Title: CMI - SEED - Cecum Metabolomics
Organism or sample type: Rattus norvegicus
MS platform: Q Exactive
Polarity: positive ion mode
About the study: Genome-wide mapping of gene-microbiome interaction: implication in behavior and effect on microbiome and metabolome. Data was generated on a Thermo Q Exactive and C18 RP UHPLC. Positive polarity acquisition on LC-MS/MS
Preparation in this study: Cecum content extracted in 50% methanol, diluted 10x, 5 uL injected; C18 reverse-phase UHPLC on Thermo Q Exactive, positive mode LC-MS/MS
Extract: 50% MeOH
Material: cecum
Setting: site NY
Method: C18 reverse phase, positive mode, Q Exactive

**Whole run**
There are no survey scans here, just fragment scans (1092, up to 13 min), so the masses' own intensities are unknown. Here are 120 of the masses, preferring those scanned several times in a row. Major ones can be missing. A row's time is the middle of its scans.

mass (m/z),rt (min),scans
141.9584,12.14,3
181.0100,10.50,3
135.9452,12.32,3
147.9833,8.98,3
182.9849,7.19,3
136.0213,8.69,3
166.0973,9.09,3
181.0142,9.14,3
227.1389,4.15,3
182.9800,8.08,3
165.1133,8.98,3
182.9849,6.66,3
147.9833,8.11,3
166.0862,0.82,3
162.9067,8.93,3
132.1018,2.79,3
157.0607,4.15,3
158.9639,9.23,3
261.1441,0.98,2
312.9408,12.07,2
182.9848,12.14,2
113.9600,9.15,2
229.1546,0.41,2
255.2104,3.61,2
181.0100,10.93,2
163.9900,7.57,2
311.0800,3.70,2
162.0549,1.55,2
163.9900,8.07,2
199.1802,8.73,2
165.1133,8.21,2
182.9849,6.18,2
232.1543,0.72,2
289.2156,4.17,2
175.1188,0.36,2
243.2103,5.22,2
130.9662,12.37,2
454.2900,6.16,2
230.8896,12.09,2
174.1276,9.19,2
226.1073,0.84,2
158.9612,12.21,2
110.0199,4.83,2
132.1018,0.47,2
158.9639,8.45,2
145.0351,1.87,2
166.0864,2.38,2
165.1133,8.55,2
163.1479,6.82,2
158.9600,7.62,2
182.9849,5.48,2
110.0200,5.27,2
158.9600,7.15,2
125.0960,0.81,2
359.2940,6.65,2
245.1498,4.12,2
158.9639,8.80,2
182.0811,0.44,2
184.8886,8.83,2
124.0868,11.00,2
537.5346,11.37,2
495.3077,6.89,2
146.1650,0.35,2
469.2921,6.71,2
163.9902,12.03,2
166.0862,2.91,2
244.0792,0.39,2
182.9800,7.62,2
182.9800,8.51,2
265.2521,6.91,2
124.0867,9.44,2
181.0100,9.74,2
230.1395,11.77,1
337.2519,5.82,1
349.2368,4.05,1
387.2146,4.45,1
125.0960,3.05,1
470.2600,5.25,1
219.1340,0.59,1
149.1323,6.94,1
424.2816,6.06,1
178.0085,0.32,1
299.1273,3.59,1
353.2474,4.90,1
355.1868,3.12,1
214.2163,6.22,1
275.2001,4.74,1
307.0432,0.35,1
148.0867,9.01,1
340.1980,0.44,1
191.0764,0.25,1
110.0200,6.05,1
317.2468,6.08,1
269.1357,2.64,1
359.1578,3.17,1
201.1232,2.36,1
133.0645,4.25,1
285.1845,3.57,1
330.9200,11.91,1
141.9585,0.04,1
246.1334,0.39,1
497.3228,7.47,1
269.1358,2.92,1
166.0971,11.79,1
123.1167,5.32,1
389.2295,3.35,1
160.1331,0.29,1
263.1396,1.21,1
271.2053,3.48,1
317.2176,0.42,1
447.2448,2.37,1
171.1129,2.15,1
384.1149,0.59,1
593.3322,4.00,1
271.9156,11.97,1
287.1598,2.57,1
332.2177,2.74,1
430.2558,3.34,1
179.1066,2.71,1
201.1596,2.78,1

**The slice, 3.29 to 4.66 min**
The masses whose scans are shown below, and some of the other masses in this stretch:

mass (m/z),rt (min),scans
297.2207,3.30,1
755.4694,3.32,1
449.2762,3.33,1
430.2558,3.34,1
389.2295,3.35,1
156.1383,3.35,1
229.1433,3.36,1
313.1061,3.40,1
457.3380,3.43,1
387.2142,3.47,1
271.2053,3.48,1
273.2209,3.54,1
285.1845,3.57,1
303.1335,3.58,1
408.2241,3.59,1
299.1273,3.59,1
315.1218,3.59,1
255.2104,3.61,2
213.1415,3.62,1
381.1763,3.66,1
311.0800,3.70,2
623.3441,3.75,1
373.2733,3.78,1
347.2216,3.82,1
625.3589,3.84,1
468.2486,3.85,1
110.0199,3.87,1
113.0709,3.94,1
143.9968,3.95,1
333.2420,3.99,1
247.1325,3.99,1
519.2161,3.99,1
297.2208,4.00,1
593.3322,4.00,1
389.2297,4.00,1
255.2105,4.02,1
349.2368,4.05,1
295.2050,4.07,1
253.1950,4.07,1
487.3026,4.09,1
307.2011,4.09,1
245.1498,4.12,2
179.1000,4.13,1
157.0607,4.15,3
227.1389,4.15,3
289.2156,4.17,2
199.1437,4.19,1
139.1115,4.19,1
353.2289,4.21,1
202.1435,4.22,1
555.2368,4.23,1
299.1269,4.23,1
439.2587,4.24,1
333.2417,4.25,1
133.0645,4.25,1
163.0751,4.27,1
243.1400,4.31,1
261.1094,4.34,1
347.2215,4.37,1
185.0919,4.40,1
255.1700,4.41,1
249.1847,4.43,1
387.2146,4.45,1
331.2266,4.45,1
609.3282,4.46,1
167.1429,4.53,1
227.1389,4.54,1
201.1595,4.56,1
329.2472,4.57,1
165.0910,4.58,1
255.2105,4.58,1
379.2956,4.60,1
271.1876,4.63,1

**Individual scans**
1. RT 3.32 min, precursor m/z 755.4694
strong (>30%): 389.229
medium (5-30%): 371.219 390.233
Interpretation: The ion is C42H68NaO10+. Class: Fatty Acyls.

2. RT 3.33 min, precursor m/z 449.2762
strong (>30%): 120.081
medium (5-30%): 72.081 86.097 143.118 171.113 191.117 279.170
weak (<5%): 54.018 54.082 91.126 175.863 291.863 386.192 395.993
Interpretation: Tentative composition C23H37N4O5+. This spectrum alone may not be enough to confirm it.

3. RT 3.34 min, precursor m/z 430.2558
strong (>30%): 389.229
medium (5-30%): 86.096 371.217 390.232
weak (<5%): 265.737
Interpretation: The ion is C23H37NNaO5+. This ion alone may not settle the call.

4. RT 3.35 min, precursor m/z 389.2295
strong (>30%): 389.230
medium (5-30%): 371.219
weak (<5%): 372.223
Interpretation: Mass differences fit H2O to 371.219. [M+Na]+ of C21H34O5; best candidate, uncertain: Arbaprostil, CCCCCC(C)(O)C=CC1C(O)CC(=O)C1CC=CCCCC(=O)O. Class: Fatty Acyls.
Candidates for C21H34O5 [M+Na]+, with the chance of each:
  Arbaprostil, CCCCCC(C)(O)C=CC1C(O)CC(=O)C1CC=CCCCC(=O)O (0.65)
  Prostaglandin E2 methyl ester, CCCCCC(O)C=CC1C(O)CC(=O)C1CC=CCCCC(=O)OC (0.04)
  CCCCCC(O)C=CC1C(CCCCCCC(=O)O)=C(C=O)CC1O (0.03)
  other (0.28)

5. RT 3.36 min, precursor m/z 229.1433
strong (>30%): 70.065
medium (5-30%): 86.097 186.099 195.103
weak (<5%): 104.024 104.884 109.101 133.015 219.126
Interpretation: By mass alone: 86.097 C5H12N+, 70.065 C4H8N+.

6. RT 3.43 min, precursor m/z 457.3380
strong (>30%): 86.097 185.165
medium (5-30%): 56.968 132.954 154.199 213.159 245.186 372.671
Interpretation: Likely formula C23H44N4O5 ([M+H]+, ion C23H45N4O5+).

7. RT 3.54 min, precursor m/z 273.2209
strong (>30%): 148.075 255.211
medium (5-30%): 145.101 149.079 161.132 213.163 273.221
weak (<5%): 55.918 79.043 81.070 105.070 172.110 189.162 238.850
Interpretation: Mass differences fit H2O to 255.211. The ion is C19H29O+. Some main peaks are unassigned, so the spectrum may be mixed.

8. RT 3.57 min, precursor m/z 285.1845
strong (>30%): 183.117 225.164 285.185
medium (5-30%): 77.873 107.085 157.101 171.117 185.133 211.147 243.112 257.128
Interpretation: The ion is C19H25O2+.

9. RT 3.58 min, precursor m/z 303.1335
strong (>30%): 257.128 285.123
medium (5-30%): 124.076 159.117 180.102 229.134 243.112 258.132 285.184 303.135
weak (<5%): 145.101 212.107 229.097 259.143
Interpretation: Likely formula C16H18N2O4 ([M+H]+, ion C16H19N2O4+).
Candidates for C16H18N2O4 [M+H]+, with the chance of each:
  C=CC1=C(C)C(=CC2=C(C)C(CCC(=O)O)C(=O)N2)NC1=O (0.17)
  other (0.83)

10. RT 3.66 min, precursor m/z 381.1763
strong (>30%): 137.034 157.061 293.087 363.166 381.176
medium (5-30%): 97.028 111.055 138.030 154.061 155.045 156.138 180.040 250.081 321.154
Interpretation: Likely formula C17H24N4O6 ([M+H]+, ion C17H25N4O6+).

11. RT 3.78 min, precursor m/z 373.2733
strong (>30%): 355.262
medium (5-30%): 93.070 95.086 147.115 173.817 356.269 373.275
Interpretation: The ion is C24H37O3+. Class: Steroids and steroid derivatives.

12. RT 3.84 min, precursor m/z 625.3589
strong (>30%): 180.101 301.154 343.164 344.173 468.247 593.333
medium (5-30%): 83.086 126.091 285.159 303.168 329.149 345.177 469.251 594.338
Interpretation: Likely formula C34H48N4O7 ([M+H]+, ion C34H49N4O7+).

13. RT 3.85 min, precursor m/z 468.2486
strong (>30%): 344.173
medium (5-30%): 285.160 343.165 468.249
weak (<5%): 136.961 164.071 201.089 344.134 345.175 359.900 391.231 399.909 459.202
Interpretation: Tentative formulas, best first: C26H34N3O5+ 0.42.

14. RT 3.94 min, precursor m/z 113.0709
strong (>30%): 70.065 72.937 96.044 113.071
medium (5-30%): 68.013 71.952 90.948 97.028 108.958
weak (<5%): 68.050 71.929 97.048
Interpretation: Likely formula C5H8N2O ([M+H]+, ion C5H9N2O+).

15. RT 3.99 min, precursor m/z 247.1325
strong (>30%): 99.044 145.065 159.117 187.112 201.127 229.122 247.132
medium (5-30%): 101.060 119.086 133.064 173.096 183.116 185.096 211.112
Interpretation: The ion is C15H19O3+.

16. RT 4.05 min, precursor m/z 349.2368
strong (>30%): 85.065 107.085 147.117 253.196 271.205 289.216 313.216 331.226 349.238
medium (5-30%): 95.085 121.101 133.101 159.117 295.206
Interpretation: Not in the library, but it fragments like Alfaxalone (CC(=O)C1CCC2C3CCC4CC(O)CCC4(C)C3C(=O)CC12C) offset by +15.9949 = +O. Formula C21H32O4, [M+H]+. Treat the relationship as a lead only.

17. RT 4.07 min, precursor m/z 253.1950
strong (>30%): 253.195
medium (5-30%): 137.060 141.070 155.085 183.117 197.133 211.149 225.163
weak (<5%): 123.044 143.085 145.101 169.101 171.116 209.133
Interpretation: The ion is C19H25+.

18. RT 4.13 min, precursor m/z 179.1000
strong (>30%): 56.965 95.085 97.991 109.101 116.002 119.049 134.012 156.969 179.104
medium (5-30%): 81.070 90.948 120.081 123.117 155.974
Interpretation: Not annotated.

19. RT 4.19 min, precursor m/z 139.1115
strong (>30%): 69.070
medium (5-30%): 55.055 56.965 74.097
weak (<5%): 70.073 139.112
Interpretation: The ion is C9H15O+.

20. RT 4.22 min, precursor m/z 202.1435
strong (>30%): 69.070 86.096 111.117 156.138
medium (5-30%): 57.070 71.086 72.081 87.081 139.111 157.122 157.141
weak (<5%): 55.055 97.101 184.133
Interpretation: Likely formula C10H19NO3 ([M+H]+, ion C10H20NO3+).

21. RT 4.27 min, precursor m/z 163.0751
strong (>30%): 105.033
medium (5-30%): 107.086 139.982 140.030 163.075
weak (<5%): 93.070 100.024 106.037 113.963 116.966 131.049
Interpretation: The ion is C10H11O2+.
Candidates, with the chance of each:
  3-hydroxypropyl benzoate, O=C(OCCCO)c1ccccc1 as [M+H-H2O]+ (0.04)
  Benzoylacetone, CC(=O)CC(=O)c1ccccc1 as [M+H]+ (0.04)
  Allyl benzoate, C=CCOC(=O)c1ccccc1 as [M+H]+ (0.04)
  other (0.88)

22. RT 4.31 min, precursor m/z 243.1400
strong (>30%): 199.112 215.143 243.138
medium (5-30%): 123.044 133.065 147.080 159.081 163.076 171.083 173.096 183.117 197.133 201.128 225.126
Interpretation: The ion is C16H19O2+.

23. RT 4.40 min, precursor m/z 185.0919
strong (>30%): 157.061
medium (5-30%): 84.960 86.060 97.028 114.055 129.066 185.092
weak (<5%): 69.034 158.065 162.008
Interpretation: Likely formula C8H12N2O3 ([M+H]+, ion C8H13N2O3+).
Candidates for C8H12N2O3 [M+H]+, with the chance of each:
  barbital, CCC1(CC)C(=O)NC(=O)NC1=O (0.39)
  1,5-diethyl-1,3-diazinane-2,4,6-trione, CCC1C(=O)NC(=O)N(CC)C1=O (0.04)
  6-ethoxy-5,5-dimethylpyrimidine-2,4-dione, CCOC1=NC(=O)NC(=O)C1(C)C (0.03)
  other (0.54)

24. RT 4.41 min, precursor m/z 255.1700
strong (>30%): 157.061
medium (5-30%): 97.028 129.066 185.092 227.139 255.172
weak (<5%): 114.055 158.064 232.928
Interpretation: Likely formula C13H22N2O3 ([M+H]+, ion C13H23N2O3+). Class: Diazines.
Candidates for C13H22N2O3 [M+H]+, with the chance of each:
  1,5-diethyl-5-pentan-2-yl-1,3-diazinane-2,4,6-trione, CCCC(C)C1(CC)C(=O)NC(=O)N(CC)C1=O (0.13)
  5,5-diethyl-1-pentan-3-yl-1,3-diazinane-2,4,6-trione, CCC(CC)N1C(=O)NC(=O)C(CC)(CC)C1=O (0.04)
  other (0.83)

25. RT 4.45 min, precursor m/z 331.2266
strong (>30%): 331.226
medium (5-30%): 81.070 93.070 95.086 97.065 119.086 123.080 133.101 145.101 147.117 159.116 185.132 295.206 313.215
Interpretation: Likely formula C21H30O3 ([M+H]+, ion C21H31O3+). Class: Steroids and steroid derivatives.
Candidates for C21H30O3 [M+H]+, with the chance of each:
  Bezisterim, C#CC1(O)CCC2C3C(O)C=C4CC(O)CCC4(C)C3CCC21C (0.24)
  CC12CCC3C(CCC4CC5C(CC43C)C5C(=O)O)C1CCC2=O (0.11)
  CC(=O)C12OC1CC1C3CCC4CC(=O)CCC4(C)C3CCC12C (0.08)
  CC12CCC3C(CCC4CC(=CC(=O)O)CCC43C)C1CCC2=O (0.08)
  4beta,5beta-Epoxypregnane-3,20-dione, CC(=O)C1CCC2C3CCC45OC4C(=O)CCC5(C)C3CCC12C (0.07)
  other (0.42)

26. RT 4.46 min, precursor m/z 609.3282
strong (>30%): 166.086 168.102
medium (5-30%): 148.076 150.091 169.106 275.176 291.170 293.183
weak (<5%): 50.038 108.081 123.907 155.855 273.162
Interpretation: The ion is C33H45N4O7+. Class: Tetrapyrroles and derivatives.

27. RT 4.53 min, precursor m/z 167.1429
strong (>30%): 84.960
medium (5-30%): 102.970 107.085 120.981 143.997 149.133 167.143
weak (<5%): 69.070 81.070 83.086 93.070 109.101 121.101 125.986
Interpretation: The ion is C11H19O+. Some main peaks are unassigned, so the spectrum may be mixed.

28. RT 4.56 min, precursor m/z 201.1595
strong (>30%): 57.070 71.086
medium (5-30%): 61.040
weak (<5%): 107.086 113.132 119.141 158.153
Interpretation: Likely formula C10H20N2O2 ([M+H]+, ion C10H21N2O2+).

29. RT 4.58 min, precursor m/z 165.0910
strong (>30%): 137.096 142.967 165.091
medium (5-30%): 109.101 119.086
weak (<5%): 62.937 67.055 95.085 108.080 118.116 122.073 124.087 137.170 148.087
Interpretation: Mass differences fit CO to 137.096, CH2O2 to 119.086. The ion is C10H13O2+.

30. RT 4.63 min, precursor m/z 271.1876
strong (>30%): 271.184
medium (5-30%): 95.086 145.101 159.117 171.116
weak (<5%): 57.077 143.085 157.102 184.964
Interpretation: Tentative formulas, best first: C13H28NaO4+ 0.10.

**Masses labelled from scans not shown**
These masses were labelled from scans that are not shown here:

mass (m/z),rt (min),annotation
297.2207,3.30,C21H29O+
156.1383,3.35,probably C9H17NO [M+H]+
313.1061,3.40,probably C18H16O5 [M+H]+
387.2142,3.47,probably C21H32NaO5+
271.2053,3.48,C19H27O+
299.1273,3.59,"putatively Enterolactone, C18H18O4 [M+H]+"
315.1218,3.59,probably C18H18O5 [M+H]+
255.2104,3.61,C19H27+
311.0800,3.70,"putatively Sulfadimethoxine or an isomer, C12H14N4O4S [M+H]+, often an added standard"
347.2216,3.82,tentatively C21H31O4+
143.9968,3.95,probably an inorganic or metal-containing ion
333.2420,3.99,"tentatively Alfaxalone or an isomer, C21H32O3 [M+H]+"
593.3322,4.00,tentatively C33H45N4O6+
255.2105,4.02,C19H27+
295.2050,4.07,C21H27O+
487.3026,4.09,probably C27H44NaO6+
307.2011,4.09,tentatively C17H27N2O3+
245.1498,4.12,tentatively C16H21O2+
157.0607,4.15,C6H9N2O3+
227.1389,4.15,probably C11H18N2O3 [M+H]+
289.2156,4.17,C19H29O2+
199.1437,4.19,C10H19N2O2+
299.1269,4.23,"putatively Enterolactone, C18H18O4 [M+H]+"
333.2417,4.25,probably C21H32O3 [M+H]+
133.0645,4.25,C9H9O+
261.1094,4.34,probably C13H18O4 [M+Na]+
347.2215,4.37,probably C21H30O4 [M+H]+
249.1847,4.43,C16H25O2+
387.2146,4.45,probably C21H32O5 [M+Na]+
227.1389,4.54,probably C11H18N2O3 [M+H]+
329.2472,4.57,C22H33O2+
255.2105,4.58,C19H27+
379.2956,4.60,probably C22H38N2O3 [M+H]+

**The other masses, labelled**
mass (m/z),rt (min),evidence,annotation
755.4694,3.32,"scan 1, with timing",probably [2M+Na]+ of the molecule that gives 389.2295 (tentatively Arbaprostil)
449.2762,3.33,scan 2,tentatively C23H37N4O5+
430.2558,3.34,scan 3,probably C23H37NNaO5+
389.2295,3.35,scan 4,"tentatively Arbaprostil, C21H34O5 [M+Na]+"
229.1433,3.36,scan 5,not assigned
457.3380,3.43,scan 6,probably C23H44N4O5 [M+H]+
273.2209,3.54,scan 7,probably C19H29O+ (the spectrum may be mixed)
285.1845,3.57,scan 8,C19H25O2+
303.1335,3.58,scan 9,probably C16H18N2O4 [M+H]+
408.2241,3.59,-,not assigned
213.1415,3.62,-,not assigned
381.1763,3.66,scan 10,probably C17H24N4O6 [M+H]+
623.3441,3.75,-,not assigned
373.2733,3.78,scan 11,C24H37O3+
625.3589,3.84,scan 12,probably C34H48N4O7 [M+H]+
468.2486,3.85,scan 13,not assigned
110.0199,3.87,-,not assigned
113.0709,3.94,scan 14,probably C5H8N2O [M+H]+
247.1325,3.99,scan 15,C15H19O3+
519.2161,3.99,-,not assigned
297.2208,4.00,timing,probably [M+H-2H2O]+ of the molecule that gives 333.2420 (tentatively Alfaxalone or an isomer)
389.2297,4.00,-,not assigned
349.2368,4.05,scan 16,probably C21H32O4 [M+H]+
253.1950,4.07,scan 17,C19H25+
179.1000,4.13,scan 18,not assigned
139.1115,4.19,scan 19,C9H15O+
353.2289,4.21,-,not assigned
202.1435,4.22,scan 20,probably C10H19NO3 [M+H]+
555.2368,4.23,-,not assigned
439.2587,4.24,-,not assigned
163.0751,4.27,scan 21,C10H11O2+
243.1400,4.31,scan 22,C16H19O2+
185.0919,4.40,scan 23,probably C8H12N2O3 [M+H]+
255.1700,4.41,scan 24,probably C13H22N2O3 [M+H]+
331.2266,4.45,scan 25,probably C21H30O3 [M+H]+
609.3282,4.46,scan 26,C33H45N4O7+
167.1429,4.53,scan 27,probably C11H19O+ (the spectrum may be mixed)
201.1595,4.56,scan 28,probably C10H20N2O2 [M+H]+
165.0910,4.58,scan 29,C10H13O2+
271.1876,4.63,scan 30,not assigned

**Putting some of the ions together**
- At 3.35 min, 2 masses probably come from one molecule, tentatively Arbaprostil (C21H34O5): 389.2295 [M+Na]+ and 755.4694 [2M+Na]+.
- At 3.99 min, 2 masses probably come from one molecule, tentatively Alfaxalone or an isomer (C21H32O3): 333.2420 [M+H]+ and 297.2208 [M+H-2H2O]+.